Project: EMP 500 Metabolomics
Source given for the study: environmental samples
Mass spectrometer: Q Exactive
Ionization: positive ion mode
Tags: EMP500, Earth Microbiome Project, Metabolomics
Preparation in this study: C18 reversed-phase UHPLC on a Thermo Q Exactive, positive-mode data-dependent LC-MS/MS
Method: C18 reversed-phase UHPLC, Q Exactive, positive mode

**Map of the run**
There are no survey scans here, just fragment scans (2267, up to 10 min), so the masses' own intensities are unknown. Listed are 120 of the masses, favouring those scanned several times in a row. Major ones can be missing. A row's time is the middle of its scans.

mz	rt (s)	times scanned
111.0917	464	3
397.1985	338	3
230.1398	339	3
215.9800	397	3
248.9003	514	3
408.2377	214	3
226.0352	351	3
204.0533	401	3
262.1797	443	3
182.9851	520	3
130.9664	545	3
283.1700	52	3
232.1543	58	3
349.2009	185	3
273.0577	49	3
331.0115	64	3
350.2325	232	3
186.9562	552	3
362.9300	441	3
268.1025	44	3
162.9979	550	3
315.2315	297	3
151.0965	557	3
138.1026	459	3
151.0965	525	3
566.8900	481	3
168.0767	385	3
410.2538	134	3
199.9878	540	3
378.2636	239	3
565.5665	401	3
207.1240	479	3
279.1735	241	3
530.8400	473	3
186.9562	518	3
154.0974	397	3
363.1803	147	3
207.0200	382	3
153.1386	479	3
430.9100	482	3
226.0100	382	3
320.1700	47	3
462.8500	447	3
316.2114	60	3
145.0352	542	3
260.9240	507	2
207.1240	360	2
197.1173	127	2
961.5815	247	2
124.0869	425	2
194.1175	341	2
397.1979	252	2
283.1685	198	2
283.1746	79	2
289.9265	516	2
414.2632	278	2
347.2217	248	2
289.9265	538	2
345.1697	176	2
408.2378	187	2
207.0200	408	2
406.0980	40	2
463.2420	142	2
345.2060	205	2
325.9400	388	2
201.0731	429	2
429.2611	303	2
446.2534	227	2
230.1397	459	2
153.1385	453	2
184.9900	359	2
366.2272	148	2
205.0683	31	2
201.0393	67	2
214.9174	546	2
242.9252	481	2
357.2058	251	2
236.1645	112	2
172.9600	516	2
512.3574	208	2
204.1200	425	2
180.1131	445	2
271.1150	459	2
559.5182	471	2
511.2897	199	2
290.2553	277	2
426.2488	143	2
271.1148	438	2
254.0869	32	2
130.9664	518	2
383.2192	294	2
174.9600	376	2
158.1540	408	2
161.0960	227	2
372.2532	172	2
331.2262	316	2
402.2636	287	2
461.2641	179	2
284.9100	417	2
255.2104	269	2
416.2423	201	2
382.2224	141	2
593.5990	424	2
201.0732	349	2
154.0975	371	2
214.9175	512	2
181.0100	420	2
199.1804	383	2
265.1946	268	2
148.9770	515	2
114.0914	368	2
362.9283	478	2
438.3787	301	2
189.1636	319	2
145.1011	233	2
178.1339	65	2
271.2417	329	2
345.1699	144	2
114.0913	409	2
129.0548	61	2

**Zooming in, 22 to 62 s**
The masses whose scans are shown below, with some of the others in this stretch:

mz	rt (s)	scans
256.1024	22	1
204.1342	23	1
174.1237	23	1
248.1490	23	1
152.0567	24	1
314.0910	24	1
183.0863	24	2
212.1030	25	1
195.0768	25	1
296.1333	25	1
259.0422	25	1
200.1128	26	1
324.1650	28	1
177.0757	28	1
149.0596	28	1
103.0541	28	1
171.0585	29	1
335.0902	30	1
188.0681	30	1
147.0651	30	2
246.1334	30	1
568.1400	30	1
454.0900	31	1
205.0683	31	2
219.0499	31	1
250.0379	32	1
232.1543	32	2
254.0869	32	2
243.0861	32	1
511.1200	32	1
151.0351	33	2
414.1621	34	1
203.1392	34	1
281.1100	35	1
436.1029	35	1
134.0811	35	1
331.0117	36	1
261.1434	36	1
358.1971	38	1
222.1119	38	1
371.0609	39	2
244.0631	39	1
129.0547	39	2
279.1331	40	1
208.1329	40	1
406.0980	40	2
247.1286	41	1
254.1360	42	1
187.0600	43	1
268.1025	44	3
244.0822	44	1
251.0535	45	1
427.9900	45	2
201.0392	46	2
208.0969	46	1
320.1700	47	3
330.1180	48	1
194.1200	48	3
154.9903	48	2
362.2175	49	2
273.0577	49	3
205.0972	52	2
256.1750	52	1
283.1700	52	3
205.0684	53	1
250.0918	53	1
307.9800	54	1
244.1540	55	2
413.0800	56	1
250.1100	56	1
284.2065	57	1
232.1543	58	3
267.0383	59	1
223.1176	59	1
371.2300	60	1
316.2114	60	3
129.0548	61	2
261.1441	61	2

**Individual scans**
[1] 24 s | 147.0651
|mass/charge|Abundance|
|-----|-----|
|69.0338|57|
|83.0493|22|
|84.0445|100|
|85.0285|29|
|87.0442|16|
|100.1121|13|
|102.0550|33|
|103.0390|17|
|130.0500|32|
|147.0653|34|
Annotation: The ion is C6H11O4+. Possibly formed in the source.

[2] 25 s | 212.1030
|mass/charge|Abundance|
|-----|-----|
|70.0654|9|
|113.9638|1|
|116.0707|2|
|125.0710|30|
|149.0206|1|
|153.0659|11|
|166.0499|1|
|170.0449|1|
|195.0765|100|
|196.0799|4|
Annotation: C9H14N3O3+; most likely C9H13N3O3 as [M+H]+. No structure assigned. Likely class: Carboxylic acids and derivatives.
Fragment ions:
m/z 70.0654 C4H8N+
m/z 125.0710 C6H9N2O+ (loss of C3H5NO2)
m/z 153.0659 C7H9N2O2+ (loss of C2H5NO)
m/z 195.0765 C9H11N2O3+ (loss of NH3)
Chance of each structure for C9H13N3O3 [M+H]+:
NC(=O)CC1NC(=O)C2CCCN2C1=O (in silico) (0.21)
not listed (0.79)

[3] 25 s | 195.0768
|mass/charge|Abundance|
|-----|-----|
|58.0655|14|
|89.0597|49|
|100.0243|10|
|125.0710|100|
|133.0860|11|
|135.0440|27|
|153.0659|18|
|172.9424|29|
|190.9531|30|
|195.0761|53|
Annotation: Appears at about the same time as scan 2, and together they fit one molecule, C9H13N3O3, as [M+H]+ there and [M+H-NH3]+ here. That would make the ion C9H11N2O3+.
Fragment ions:
m/z 58.0655 C3H8N+
m/z 125.0710 C6H9N2O+ (loss of C3H2O2)
m/z 135.0440 C8H7O2+ (loss of CH4N2O)
m/z 153.0659 C7H9N2O2+ (loss of C2H2O)
m/z 195.0761 precursor

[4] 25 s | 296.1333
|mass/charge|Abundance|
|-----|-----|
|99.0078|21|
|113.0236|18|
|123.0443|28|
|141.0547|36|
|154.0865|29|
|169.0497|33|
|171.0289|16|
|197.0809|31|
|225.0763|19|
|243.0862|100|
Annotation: The ion is C11H22NO8+.
Fragment ions:
m/z 99.0078 C4H3O3+
m/z 113.0236 C5H5O3+
m/z 123.0443 C7H7O2+
m/z 141.0547 C7H9O3+
m/z 154.0865 C8H12NO2+
m/z 169.0497 C8H9O4+
m/z 197.0809 C10H13O4+
m/z 225.0763 C11H13O5+
m/z 243.0862 C11H15O6+ (loss of 2 H2O + NH3)

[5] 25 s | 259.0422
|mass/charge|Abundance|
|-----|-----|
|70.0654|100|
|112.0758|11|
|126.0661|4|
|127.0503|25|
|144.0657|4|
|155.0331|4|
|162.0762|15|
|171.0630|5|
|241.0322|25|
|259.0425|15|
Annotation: Mass differences fit H2O to 241.0322. Fragments with one fitting formula: 127.0503 C5H7N2O2+. No confident formula. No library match.

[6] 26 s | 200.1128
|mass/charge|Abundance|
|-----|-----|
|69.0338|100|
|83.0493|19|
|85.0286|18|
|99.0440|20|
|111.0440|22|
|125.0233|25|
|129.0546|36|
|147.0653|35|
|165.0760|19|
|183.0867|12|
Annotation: The ion is C6H18NO6+. Likely class: Organooxygen compounds.
Fragment ions:
m/z 69.0338 C4H5O+
m/z 83.0493 C5H7O+
m/z 85.0286 C4H5O2+
m/z 99.0440 C5H7O2+
m/z 111.0440 C6H7O2+
m/z 129.0546 C6H9O3+
m/z 147.0653 C6H11O4+ (loss of 2 H2O + NH3)
m/z 165.0760 C6H13O5+ (loss of H2O + NH3)
m/z 183.0867 C6H15O6+ (loss of NH3)

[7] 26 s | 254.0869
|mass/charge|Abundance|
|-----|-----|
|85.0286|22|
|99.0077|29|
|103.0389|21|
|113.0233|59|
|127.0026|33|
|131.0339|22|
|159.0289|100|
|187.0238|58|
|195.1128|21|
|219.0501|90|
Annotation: The ion is C8H16NO8+.
Fragment ions:
m/z 85.0286 C4H5O2+
m/z 99.0077 C4H3O3+
m/z 103.0389 C4H7O3+
m/z 113.0233 C5H5O3+
m/z 127.0026 C5H3O4+
m/z 131.0339 C5H7O4+
m/z 159.0289 C6H7O5+
m/z 187.0238 C7H7O6+
m/z 219.0501 C8H11O7+ (loss of H2O + NH3)

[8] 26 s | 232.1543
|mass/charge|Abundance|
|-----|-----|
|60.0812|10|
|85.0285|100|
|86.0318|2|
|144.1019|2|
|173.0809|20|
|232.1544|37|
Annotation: acylcarnitine; CAR 4:0; C11H21NO4; [M+H]+. Branching and the place of the chain on the backbone are not determined.
Fragment ions:
m/z 60.0812 C3H10N+
m/z 85.0285 C4H5O2+
m/z 173.0809 C8H13O4+ (loss of C3H9N)
m/z 232.1544 precursor

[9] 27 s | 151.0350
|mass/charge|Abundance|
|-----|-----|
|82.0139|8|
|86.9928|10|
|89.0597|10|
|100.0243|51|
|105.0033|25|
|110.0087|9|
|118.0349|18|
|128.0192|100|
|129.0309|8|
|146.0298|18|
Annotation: Probably not a sample metabolite as such: magnesium adduct ion, MgC5H7N2O2+.

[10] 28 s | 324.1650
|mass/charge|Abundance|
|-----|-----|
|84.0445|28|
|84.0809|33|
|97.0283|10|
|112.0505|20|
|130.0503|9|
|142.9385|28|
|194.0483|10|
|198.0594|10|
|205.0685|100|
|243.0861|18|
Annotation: Fragments with one fitting formula: 130.0503 C5H8NO3+, 84.0809 C5H10N+, 84.0445 C4H6NO+. Often a marker: 84.0809 (lysine or pipecolate immonium), 84.0445 (glutamate or glutamine fragment); isomers are possible. No confident formula. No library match.

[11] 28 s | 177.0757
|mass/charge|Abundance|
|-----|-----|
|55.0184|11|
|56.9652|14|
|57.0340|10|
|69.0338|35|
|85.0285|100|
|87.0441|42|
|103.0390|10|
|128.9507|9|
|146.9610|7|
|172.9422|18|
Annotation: C7H13O5+; most likely C7H12O5 as [M+H]+. No structure assigned.
Fragment ions:
m/z 55.0184 C3H3O+
m/z 57.0340 C3H5O+
m/z 69.0338 C4H5O+
m/z 85.0285 C4H5O2+ (loss of C3H8O3)
m/z 87.0441 C4H7O2+ (loss of C3H6O3)
m/z 103.0390 C4H7O3+ (loss of C3H6O2)

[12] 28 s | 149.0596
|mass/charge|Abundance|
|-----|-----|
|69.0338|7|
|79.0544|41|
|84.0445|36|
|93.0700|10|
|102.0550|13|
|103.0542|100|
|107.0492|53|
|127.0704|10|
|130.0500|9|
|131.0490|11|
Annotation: C9H9O2+; most likely C9H8O2 as [M+H]+. No structure assigned.
Fragment ions:
m/z 69.0338 C4H5O+ (loss of C5H4O)
m/z 79.0544 C6H7+ (loss of C3H2O2)
m/z 93.0700 C7H9+ (loss of C2O2)
m/z 103.0542 C8H7+ (loss of CH2O2)
m/z 107.0492 C7H7O+ (loss of C2H2O)
m/z 131.0490 C9H7O+ (loss of H2O)

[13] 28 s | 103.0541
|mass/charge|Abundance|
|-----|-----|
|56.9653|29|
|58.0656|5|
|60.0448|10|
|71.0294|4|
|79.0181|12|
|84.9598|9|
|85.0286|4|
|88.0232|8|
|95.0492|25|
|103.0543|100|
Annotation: The ion is C8H7+. A better scan would help confirm this.

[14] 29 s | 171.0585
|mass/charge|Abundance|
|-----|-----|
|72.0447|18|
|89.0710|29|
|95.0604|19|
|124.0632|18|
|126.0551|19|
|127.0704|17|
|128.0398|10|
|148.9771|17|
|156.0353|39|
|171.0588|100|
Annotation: C7H11N2OS+; most likely C7H10N2OS as [M+H]+. No structure assigned.
Fragment ions:
m/z 72.0447 C3H6NO+ (loss of C4H5NS)
m/z 89.0710 C3H9N2O+ (loss of C4H2S)
m/z 95.0604 C5H7N2+ (loss of C2H4OS)
m/z 124.0632 C6H8N2O+•
m/z 156.0353 C6H8N2OS+•
m/z 171.0588 precursor

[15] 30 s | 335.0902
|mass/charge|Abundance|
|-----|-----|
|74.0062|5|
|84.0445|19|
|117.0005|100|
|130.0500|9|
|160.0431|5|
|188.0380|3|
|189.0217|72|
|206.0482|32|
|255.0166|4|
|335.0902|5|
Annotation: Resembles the [M+H]+ spectrum of Glutamyl-S-allylcysteine (C=CCSCC(NC(=O)CCC(N)C(=O)O)C(=O)O, m/z 291.1009); the precursor differs by +CO2. Formula C12H18N2O7S, [M+H]+. Probably a carboxyl group added; the site is not known. The formula is firmer than the structure.
Fragment ions:
m/z 74.0062 C2H4NS+
m/z 84.0445 C4H6NO+
m/z 117.0005 C4H5O2S+
m/z 130.0500 C5H8NO3+
m/z 160.0431 C6H10NO2S+
m/z 189.0217 C7H9O4S+
m/z 206.0482 C7H12NO4S+
m/z 335.0902 precursor

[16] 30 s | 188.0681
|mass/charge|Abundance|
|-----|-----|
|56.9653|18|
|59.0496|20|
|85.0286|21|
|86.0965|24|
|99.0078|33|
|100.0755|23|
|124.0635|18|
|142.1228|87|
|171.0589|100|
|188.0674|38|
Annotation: The ion is C9H11NNaO2+. Another ion of the same compound would help confirm this.

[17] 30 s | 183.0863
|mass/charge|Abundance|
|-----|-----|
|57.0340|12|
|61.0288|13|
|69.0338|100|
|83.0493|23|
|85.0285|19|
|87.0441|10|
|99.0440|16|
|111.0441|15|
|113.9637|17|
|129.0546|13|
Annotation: Tentative: Mannitol (C6H14O6, [M+H]+), OC(C(O)CO)C(O)C(O)CO, or a close isomer. Compound class: Organic oxygen compounds > Organooxygen compounds.
Fragment ions:
m/z 57.0340 C3H5O+
m/z 61.0288 C2H5O2+
m/z 69.0338 C4H5O+
m/z 83.0493 C5H7O+
m/z 85.0285 C4H5O2+
m/z 87.0441 C4H7O2+
m/z 99.0440 C5H7O2+
m/z 111.0441 C6H7O2+
m/z 129.0546 C6H9O3+ (loss of 3 H2O)

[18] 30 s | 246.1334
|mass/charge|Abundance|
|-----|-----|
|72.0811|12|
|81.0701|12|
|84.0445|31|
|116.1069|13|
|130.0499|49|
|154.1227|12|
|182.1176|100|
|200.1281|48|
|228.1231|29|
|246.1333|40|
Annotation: C11H20NO5+; most likely C11H19NO5 as [M+H]+. No structure assigned. Likely class: Carboxylic acids and derivatives.
Fragment ions:
m/z 72.0811 C4H10N+
m/z 81.0701 C6H9+
m/z 84.0445 C4H6NO+
m/z 116.1069 C6H14NO+
m/z 130.0499 C5H8NO3+
m/z 154.1227 C9H16NO+ (loss of C2H4O4)
m/z 182.1176 C10H16NO2+ (loss of CH2O2 + H2O)
m/z 200.1281 C10H18NO3+ (loss of CH2O2)
m/z 228.1231 C11H18NO4+ (loss of H2O)
m/z 246.1333 precursor

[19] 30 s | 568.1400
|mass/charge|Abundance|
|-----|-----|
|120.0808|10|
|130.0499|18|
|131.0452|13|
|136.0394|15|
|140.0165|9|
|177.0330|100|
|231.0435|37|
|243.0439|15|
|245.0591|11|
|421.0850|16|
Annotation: Fragments with one fitting formula: 130.0499 C5H8NO3+, 120.0808 C8H10N+. No confident formula. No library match.

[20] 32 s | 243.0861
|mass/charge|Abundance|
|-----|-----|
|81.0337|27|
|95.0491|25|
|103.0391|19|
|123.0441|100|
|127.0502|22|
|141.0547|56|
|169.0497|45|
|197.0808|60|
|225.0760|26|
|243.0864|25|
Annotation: C11H15O6+; most likely C11H14O6 as [M+H]+. No structure assigned.
Fragment ions:
m/z 81.0337 C5H5O+
m/z 95.0491 C6H7O+
m/z 103.0391 C4H7O3+
m/z 123.0441 C7H7O2+
m/z 141.0547 C7H9O3+
m/z 169.0497 C8H9O4+ (loss of C3H6O2)
m/z 197.0808 C10H13O4+ (loss of CH2O2)
m/z 225.0760 C11H13O5+ (loss of H2O)
m/z 243.0864 precursor

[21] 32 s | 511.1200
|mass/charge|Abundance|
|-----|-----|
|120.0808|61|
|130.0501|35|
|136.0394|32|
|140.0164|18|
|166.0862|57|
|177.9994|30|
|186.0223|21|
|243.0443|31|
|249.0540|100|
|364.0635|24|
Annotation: Fragments with one fitting formula: 130.0501 C5H8NO3+, 120.0808 C8H10N+. Often a marker: 120.0808 (phenylalanine immonium); isomers are possible. Tentative formulas, best first: C22H27N2O8S2+, score 0.25. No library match.

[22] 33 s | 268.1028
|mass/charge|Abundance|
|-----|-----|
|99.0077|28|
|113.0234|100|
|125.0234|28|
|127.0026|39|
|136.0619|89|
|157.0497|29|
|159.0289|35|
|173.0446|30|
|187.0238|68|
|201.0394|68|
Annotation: C9H18NO8+; most likely C9H14O8 as [M+NH4]+. No structure assigned.
Fragment ions:
m/z 99.0077 C4H3O3+
m/z 113.0234 C5H5O3+
m/z 125.0234 C6H5O3+
m/z 127.0026 C5H3O4+
m/z 157.0497 C7H9O4+
m/z 159.0289 C6H7O5+
m/z 173.0446 C7H9O5+
m/z 187.0238 C7H7O6+
m/z 201.0394 C8H9O6+

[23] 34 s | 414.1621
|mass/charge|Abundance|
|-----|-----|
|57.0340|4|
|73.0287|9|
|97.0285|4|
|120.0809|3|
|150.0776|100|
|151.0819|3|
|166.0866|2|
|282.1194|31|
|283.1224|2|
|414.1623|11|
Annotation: C16H24N5O8+; most likely C16H23N5O8 as [M+H]+. No structure assigned. Likely class: Purine nucleosides.
Fragment ions:
m/z 73.0287 C3H5O2+
m/z 97.0285 C5H5O2+
m/z 150.0776 C6H8N5+
m/z 282.1194 C11H16N5O4+
m/z 414.1623 precursor
Chance of each structure for C16H23N5O8 [M+H]+:
CNc1ncnc2c1ncn2C1OC(COC2OC(CO)C(O)C2O)C(O)C1O (0.19)
CNc1ncnc2c1ncn2C1OC(COC2OCC(O)C(O)C2O)C(O)C1O (in silico) (0.12)
not listed (0.69)

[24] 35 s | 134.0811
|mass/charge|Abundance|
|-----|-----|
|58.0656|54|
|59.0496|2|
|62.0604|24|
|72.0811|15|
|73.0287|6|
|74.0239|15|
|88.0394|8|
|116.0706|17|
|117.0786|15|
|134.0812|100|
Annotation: The ion is C5H12NO3+.
Fragment ions:
m/z 58.0656 C3H8N+ (loss of C2H4O3)
m/z 62.0604 C2H8NO+ (loss of C3H4O2)
m/z 72.0811 C4H10N+ (loss of CH2O3)
m/z 73.0287 C3H5O2+ (loss of C2H7NO)
m/z 74.0239 C2H4NO2+ (loss of C3H8O)
m/z 88.0394 C3H6NO2+ (loss of C2H6O)
m/z 116.0706 C5H10NO2+ (loss of H2O)
m/z 134.0812 precursor

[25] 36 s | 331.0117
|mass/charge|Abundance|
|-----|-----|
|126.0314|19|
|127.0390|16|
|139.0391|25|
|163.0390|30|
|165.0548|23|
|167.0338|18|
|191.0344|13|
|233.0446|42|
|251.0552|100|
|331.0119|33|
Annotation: C12H11O9S+; most likely C12H10O9S as [M+H]+. No structure assigned. Likely class: Organic sulfuric acids and derivatives.
Fragment ions:
m/z 126.0314 C6H6O3+•
m/z 127.0390 C6H7O3+
m/z 139.0391 C7H7O3+
m/z 163.0390 C9H7O3+
m/z 165.0548 C9H9O3+
m/z 167.0338 C8H7O4+
m/z 191.0344 C10H7O4+
m/z 233.0446 C12H9O5+ (loss of H2O4S)
m/z 251.0552 C12H11O6+ (loss of SO3)
m/z 331.0119 precursor
Chance of each structure for C12H10O9S [M+H]+:
O=S(=O)(O)Oc1cc(O)c(-c2c(O)cc(O)cc2O)c(O)c1 (0.41)
O=S(=O)(O)Oc1cc(O)cc(O)c1-c1c(O)cc(O)cc1O (in silico) (0.08)
not listed (0.51)

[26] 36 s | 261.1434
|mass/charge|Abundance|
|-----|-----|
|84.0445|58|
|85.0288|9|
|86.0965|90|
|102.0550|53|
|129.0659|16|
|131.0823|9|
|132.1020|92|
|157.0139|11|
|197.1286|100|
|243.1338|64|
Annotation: The ion is C11H21N2O5+. Likely class: Carboxylic acids and derivatives.
Fragment ions:
m/z 84.0445 C4H6NO+
m/z 85.0288 C4H5O2+
m/z 86.0965 C5H12N+
m/z 102.0550 C4H8NO2+
m/z 129.0659 C5H9N2O2+
m/z 131.0823 C5H11N2O2+
m/z 132.1020 C6H14NO2+
m/z 197.1286 C10H17N2O2+ (loss of CH2O2 + H2O)
m/z 243.1338 C11H19N2O4+ (loss of H2O)

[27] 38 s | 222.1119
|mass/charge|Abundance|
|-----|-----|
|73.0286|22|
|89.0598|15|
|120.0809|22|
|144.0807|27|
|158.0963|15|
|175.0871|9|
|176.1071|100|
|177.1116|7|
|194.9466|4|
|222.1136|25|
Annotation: C12H16NO3+; most likely C12H15NO3 as [M+H]+. No structure assigned.
Fragment ions:
m/z 73.0286 C3H5O2+
m/z 120.0809 C8H10N+
m/z 144.0807 C10H10N+ (loss of C2H6O3)
m/z 158.0963 C11H12N+ (loss of CH2O2 + H2O)
m/z 176.1071 C11H14NO+ (loss of CH2O2)
m/z 222.1136 precursor

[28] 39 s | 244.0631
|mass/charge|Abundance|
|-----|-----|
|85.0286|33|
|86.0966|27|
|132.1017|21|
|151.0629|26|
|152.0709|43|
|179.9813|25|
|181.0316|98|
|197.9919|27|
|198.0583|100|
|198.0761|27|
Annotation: C10H14NO4S+; most likely C10H13NO4S as [M+H]+. No structure assigned.
Fragment ions:
m/z 85.0286 C4H5O2+
m/z 151.0629 C8H9NO2+•
m/z 152.0709 C8H10NO2+ (loss of C2H4O2S)
m/z 181.0316 C9H9O2S+ (loss of CH5NO2)
m/z 198.0583 C9H12NO2S+ (loss of CH2O2)
m/z 198.0761 C9H12NO4+ (loss of CH2S)

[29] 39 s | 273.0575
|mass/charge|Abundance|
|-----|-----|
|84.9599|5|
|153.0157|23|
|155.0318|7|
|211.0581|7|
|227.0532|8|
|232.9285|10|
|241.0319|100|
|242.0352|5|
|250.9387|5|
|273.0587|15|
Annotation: C9H14NaO8+; most likely C9H14O8 as [M+Na]+. No structure assigned.
Fragment ions:
m/z 153.0157 C5H6NaO4+
m/z 155.0318 C5H8NaO4+
m/z 211.0581 C8H12NaO5+ (loss of CH2O3)
m/z 227.0532 C8H12NaO6+ (loss of CH2O2)
m/z 241.0319 C8H10NaO7+ (loss of CH4O)
m/z 273.0587 precursor

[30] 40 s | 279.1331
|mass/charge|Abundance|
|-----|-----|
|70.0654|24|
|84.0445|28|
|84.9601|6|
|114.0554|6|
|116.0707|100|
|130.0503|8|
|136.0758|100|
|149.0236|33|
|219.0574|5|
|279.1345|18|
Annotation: Formula C14H18N2O4, ion [M+H]+. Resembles tyrosyl-proline (c1cc(O)ccc1CC(N)C(=O)N1CCCC1C(=O)O) but not peak for peak; possibly an isomer. (Organic acids and derivatives / Carboxylic acids and derivatives).
Fragment ions:
m/z 70.0654 C4H8N+
m/z 114.0554 C5H8NO2+
m/z 116.0707 C5H10NO2+
m/z 136.0758 C8H10NO+
m/z 149.0236 C8H5O3+
m/z 279.1345 precursor

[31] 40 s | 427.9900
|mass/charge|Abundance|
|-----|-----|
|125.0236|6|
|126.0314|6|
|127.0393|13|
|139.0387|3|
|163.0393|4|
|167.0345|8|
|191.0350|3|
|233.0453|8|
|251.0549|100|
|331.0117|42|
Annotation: Fragments with one fitting formula: 127.0393 C6H7O3+, 125.0236 C6H5O3+. No confident formula. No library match.

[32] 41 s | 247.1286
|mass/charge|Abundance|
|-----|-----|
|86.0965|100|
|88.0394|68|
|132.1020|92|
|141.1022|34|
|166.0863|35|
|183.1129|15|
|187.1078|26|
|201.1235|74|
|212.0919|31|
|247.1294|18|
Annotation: aspartylleucine, C10H18N2O5, [M+H]+, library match (level 2). SMILES CC(C)CC(NC(=O)C(N)CC(=O)O)C(=O)O Isomers are not excluded. Compound class: Carboxylic acids and derivatives.
Fragment ions:
m/z 86.0965 C5H12N+
m/z 88.0394 C3H6NO2+
m/z 132.1020 C6H14NO2+
m/z 141.1022 C7H13N2O+
m/z 166.0863 C9H12NO2+
m/z 183.1129 C9H15N2O2+ (loss of CH2O2 + H2O)
m/z 187.1078 C8H15N2O3+ (loss of C2H4O2)
m/z 201.1235 C9H17N2O3+ (loss of CH2O2)
m/z 212.0919 C10H14NO4+ (loss of H2O + NH3)
m/z 247.1294 precursor

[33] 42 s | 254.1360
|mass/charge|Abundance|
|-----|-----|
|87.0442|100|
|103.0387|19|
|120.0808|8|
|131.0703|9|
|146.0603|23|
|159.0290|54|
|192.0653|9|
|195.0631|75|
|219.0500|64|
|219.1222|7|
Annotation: The ion is C11H21NNaO4+. Another ion of the same compound would help confirm this.
Fragment ions:
m/z 87.0442 C4H7O2+
m/z 103.0387 C4H7O3+
m/z 120.0808 C8H10N+
m/z 131.0703 C6H11O3+
m/z 195.0631 C8H12NaO4+ (loss of C3H9N)

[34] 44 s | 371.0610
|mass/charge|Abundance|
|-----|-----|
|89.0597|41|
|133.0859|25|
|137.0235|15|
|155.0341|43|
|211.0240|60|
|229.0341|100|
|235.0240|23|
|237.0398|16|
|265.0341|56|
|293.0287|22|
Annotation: C15H15O11+; most likely C15H14O11 as [M+H]+. No structure assigned.
Fragment ions:
m/z 89.0597 C4H9O2+
m/z 137.0235 C7H5O3+
m/z 155.0341 C7H7O4+
m/z 211.0240 C9H7O6+
m/z 229.0341 C9H9O7+
m/z 235.0240 C11H7O6+
m/z 237.0398 C11H9O6+
m/z 265.0341 C12H9O7+
m/z 293.0287 C13H9O8+ (loss of C2H6O3)

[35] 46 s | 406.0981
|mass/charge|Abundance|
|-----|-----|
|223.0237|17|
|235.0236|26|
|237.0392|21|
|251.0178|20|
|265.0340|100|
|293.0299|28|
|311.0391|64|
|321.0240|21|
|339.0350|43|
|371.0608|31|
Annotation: C15H20NO12+; most likely C15H16O12 as [M+NH4]+. No structure assigned.
Fragment ions:
m/z 223.0237 C10H7O6+
m/z 237.0392 C11H9O6+
m/z 265.0340 C12H9O7+
m/z 293.0299 C13H9O8+
m/z 311.0391 C13H11O9+
m/z 321.0240 C14H9O9+
m/z 339.0350 C14H11O10+
m/z 371.0608 C15H15O11+ (loss of H2O + NH3)

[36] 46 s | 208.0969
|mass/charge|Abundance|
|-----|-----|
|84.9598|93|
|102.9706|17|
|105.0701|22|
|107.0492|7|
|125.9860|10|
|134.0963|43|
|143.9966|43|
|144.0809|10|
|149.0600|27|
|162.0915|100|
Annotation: C11H14NO3+; most likely C11H13NO3 as [M+H]+. No structure assigned.
Fragment ions:
m/z 105.0701 C8H9+
m/z 107.0492 C7H7O+
m/z 134.0963 C9H12N+ (loss of C2H2O3)
m/z 144.0809 C10H10N+ (loss of CH2O2 + H2O)
m/z 149.0600 C9H9O2+ (loss of C2H5NO)
m/z 162.0915 C10H12NO+ (loss of CH2O2)

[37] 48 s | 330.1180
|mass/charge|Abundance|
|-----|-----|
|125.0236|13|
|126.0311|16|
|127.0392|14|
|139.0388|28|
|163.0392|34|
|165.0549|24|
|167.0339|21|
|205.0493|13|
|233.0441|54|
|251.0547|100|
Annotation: The ion is best explained as C14H20NO8+.
Fragment ions:
m/z 125.0236 C6H5O3+
m/z 126.0311 C6H6O3+•
m/z 127.0392 C6H7O3+
m/z 139.0388 C7H7O3+
m/z 163.0392 C9H7O3+
m/z 165.0549 C9H9O3+
m/z 167.0339 C8H7O4+
m/z 205.0493 C11H9O4+
m/z 233.0441 C12H9O5+
m/z 251.0547 C12H11O6+

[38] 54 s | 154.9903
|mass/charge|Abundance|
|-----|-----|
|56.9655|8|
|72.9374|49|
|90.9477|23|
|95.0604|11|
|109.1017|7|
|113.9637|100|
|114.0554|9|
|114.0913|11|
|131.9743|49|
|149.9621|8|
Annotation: Likely inorganic or metal-containing ion.

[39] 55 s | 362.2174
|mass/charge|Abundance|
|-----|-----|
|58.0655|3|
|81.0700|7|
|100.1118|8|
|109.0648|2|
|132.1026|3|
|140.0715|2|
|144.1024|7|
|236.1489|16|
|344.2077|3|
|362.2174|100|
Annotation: A weak lead: CAR 10:1;O3, C17H31NO7, [M+H]+. The call may need more than this one scan.
Fragment ions:
m/z 58.0655 C3H8N+
m/z 81.0700 C6H9+
m/z 100.1118 C6H14N+
m/z 109.0648 C7H9O+
m/z 132.1026 C6H14NO2+
m/z 140.0715 C7H10NO2+
m/z 144.1024 C7H14NO2+
m/z 236.1489 C10H22NO5+
m/z 344.2077 C17H30NO6+ (loss of H2O)
m/z 362.2174 precursor

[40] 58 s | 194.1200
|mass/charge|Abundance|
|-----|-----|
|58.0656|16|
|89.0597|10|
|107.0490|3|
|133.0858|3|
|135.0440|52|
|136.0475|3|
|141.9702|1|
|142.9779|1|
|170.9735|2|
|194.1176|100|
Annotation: C11H16NO2+; most likely C11H15NO2 as [M+H]+. No structure assigned.
Fragment ions:
m/z 58.0656 C3H8N+
m/z 107.0490 C7H7O+ (loss of C4H9NO)
m/z 135.0440 C8H7O2+ (loss of C3H9N)
m/z 194.1176 precursor
Chance of each structure for C11H15NO2 [M+H]+:
Butyl 4-aminobenzoate, CCCCOC(=O)c1ccc(N)cc1 (0.20)
pentyl pyridine-4-carboxylate, CCCCCOC(=O)c1ccncc1 (0.04)
not listed (0.76)

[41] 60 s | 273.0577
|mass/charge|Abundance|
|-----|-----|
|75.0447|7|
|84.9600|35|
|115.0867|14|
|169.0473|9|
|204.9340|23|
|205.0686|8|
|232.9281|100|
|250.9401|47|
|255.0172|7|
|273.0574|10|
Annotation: The ion is C9H14NaO8+. A better scan would help confirm this. Some main peaks are unassigned, so the spectrum may be mixed.

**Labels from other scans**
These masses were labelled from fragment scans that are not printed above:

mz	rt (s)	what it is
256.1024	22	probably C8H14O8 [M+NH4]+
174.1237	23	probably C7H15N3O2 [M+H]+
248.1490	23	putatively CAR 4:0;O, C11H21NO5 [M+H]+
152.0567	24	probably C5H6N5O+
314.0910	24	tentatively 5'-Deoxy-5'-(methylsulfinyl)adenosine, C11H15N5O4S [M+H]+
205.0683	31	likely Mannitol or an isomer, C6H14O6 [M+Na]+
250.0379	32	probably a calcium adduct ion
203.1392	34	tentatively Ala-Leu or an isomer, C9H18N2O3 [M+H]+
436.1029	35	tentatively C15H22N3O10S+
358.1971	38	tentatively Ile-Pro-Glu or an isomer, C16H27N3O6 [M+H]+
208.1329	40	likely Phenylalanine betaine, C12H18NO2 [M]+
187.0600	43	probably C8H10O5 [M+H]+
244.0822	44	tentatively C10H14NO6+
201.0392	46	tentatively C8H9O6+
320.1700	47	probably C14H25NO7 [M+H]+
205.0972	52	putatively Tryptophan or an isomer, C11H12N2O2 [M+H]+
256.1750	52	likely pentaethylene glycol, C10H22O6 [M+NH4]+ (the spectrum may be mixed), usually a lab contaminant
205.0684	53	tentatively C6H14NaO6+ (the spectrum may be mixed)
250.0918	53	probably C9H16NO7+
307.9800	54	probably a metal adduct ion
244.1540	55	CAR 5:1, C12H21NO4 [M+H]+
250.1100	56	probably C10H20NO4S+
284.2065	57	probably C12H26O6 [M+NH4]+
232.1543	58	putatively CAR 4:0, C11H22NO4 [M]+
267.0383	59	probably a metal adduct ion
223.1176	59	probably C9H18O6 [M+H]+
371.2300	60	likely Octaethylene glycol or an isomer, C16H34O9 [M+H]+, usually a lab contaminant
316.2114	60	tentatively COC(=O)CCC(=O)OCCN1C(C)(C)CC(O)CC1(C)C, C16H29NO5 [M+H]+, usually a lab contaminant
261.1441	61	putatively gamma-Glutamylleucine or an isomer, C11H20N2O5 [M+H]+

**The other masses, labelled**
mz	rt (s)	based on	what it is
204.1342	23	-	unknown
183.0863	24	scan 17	tentatively Mannitol or an isomer, C6H14O6 [M+H]+
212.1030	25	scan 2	probably C9H13N3O3 [M+H]+
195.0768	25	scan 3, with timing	probably [M+H-NH3]+ of the molecule that gives 212.1030 (C9H13N3O3)
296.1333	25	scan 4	C11H22NO8+
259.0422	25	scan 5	unknown
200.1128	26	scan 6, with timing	probably [M+NH4]+ of the molecule that gives 183.0863 (tentatively Mannitol or an isomer)
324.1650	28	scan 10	unknown
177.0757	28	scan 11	probably C7H12O5 [M+H]+
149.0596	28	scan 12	probably C9H8O2 [M+H]+
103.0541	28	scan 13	probably C8H7+
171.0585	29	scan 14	probably C7H10N2OS [M+H]+
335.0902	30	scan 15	probably C12H18N2O7S [M+H]+
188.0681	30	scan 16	probably C9H11NNaO2+
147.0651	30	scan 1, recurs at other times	probably C6H11O4+ (perhaps background, or a peak's tail)
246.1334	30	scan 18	probably C11H19NO5 [M+H]+
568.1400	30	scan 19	unknown
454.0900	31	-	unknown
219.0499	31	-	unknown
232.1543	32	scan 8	CAR 4:0, C11H21NO4 [M+H]+
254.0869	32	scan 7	C8H16NO8+
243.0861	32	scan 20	probably C11H14O6 [M+H]+
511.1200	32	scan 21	unknown
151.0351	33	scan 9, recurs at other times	probably a magnesium adduct ion (perhaps background, or a peak's tail)
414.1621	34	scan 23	probably C16H23N5O8 [M+H]+
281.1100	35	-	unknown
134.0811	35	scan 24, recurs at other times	C5H12NO3+ (perhaps background, or a peak's tail)
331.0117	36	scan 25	probably C12H10O9S [M+H]+
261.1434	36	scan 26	C11H21N2O5+
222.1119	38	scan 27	probably C12H15NO3 [M+H]+
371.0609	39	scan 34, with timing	probably [M+H-H2O]+ of the molecule that gives 406.0980 (C15H16O12)
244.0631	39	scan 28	probably C10H13NO4S [M+H]+
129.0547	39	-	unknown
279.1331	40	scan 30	tentatively tyrosyl-proline or an isomer, C14H18N2O4 [M+H]+
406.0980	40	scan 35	probably C15H16O12 [M+NH4]+
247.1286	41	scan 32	putatively aspartylleucine or an isomer, C10H18N2O5 [M+H]+
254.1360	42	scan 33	probably C11H21NNaO4+
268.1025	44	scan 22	probably C9H14O8 [M+NH4]+
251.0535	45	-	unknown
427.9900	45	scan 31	unknown
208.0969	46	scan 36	probably C11H13NO3 [M+H]+
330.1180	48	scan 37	C14H20NO8+
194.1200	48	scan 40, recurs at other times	probably C11H15NO2 [M+H]+ (perhaps background, or a peak's tail)
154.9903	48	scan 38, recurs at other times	probably an inorganic or metal-containing ion (perhaps background, or a peak's tail)
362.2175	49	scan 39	tentatively CAR 10:1;O3, C17H31NO7 [M+H]+
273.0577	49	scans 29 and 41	probably C9H14O8 [M+Na]+
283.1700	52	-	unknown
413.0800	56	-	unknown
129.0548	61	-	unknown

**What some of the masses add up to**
- At 24 s, 2 masses probably come from one molecule, tentatively Mannitol or an isomer (C6H14O6): 183.0863 [M+H]+ and 200.1128 [M+NH4]+.
- At 25 s, 2 masses probably come from one molecule, C9H13N3O3: 212.1030 [M+H]+ and 195.0768 [M+H-NH3]+.
- At 40 s, 2 masses probably come from one molecule, C15H16O12: 406.0980 [M+NH4]+ and 371.0609 [M+H-H2O]+.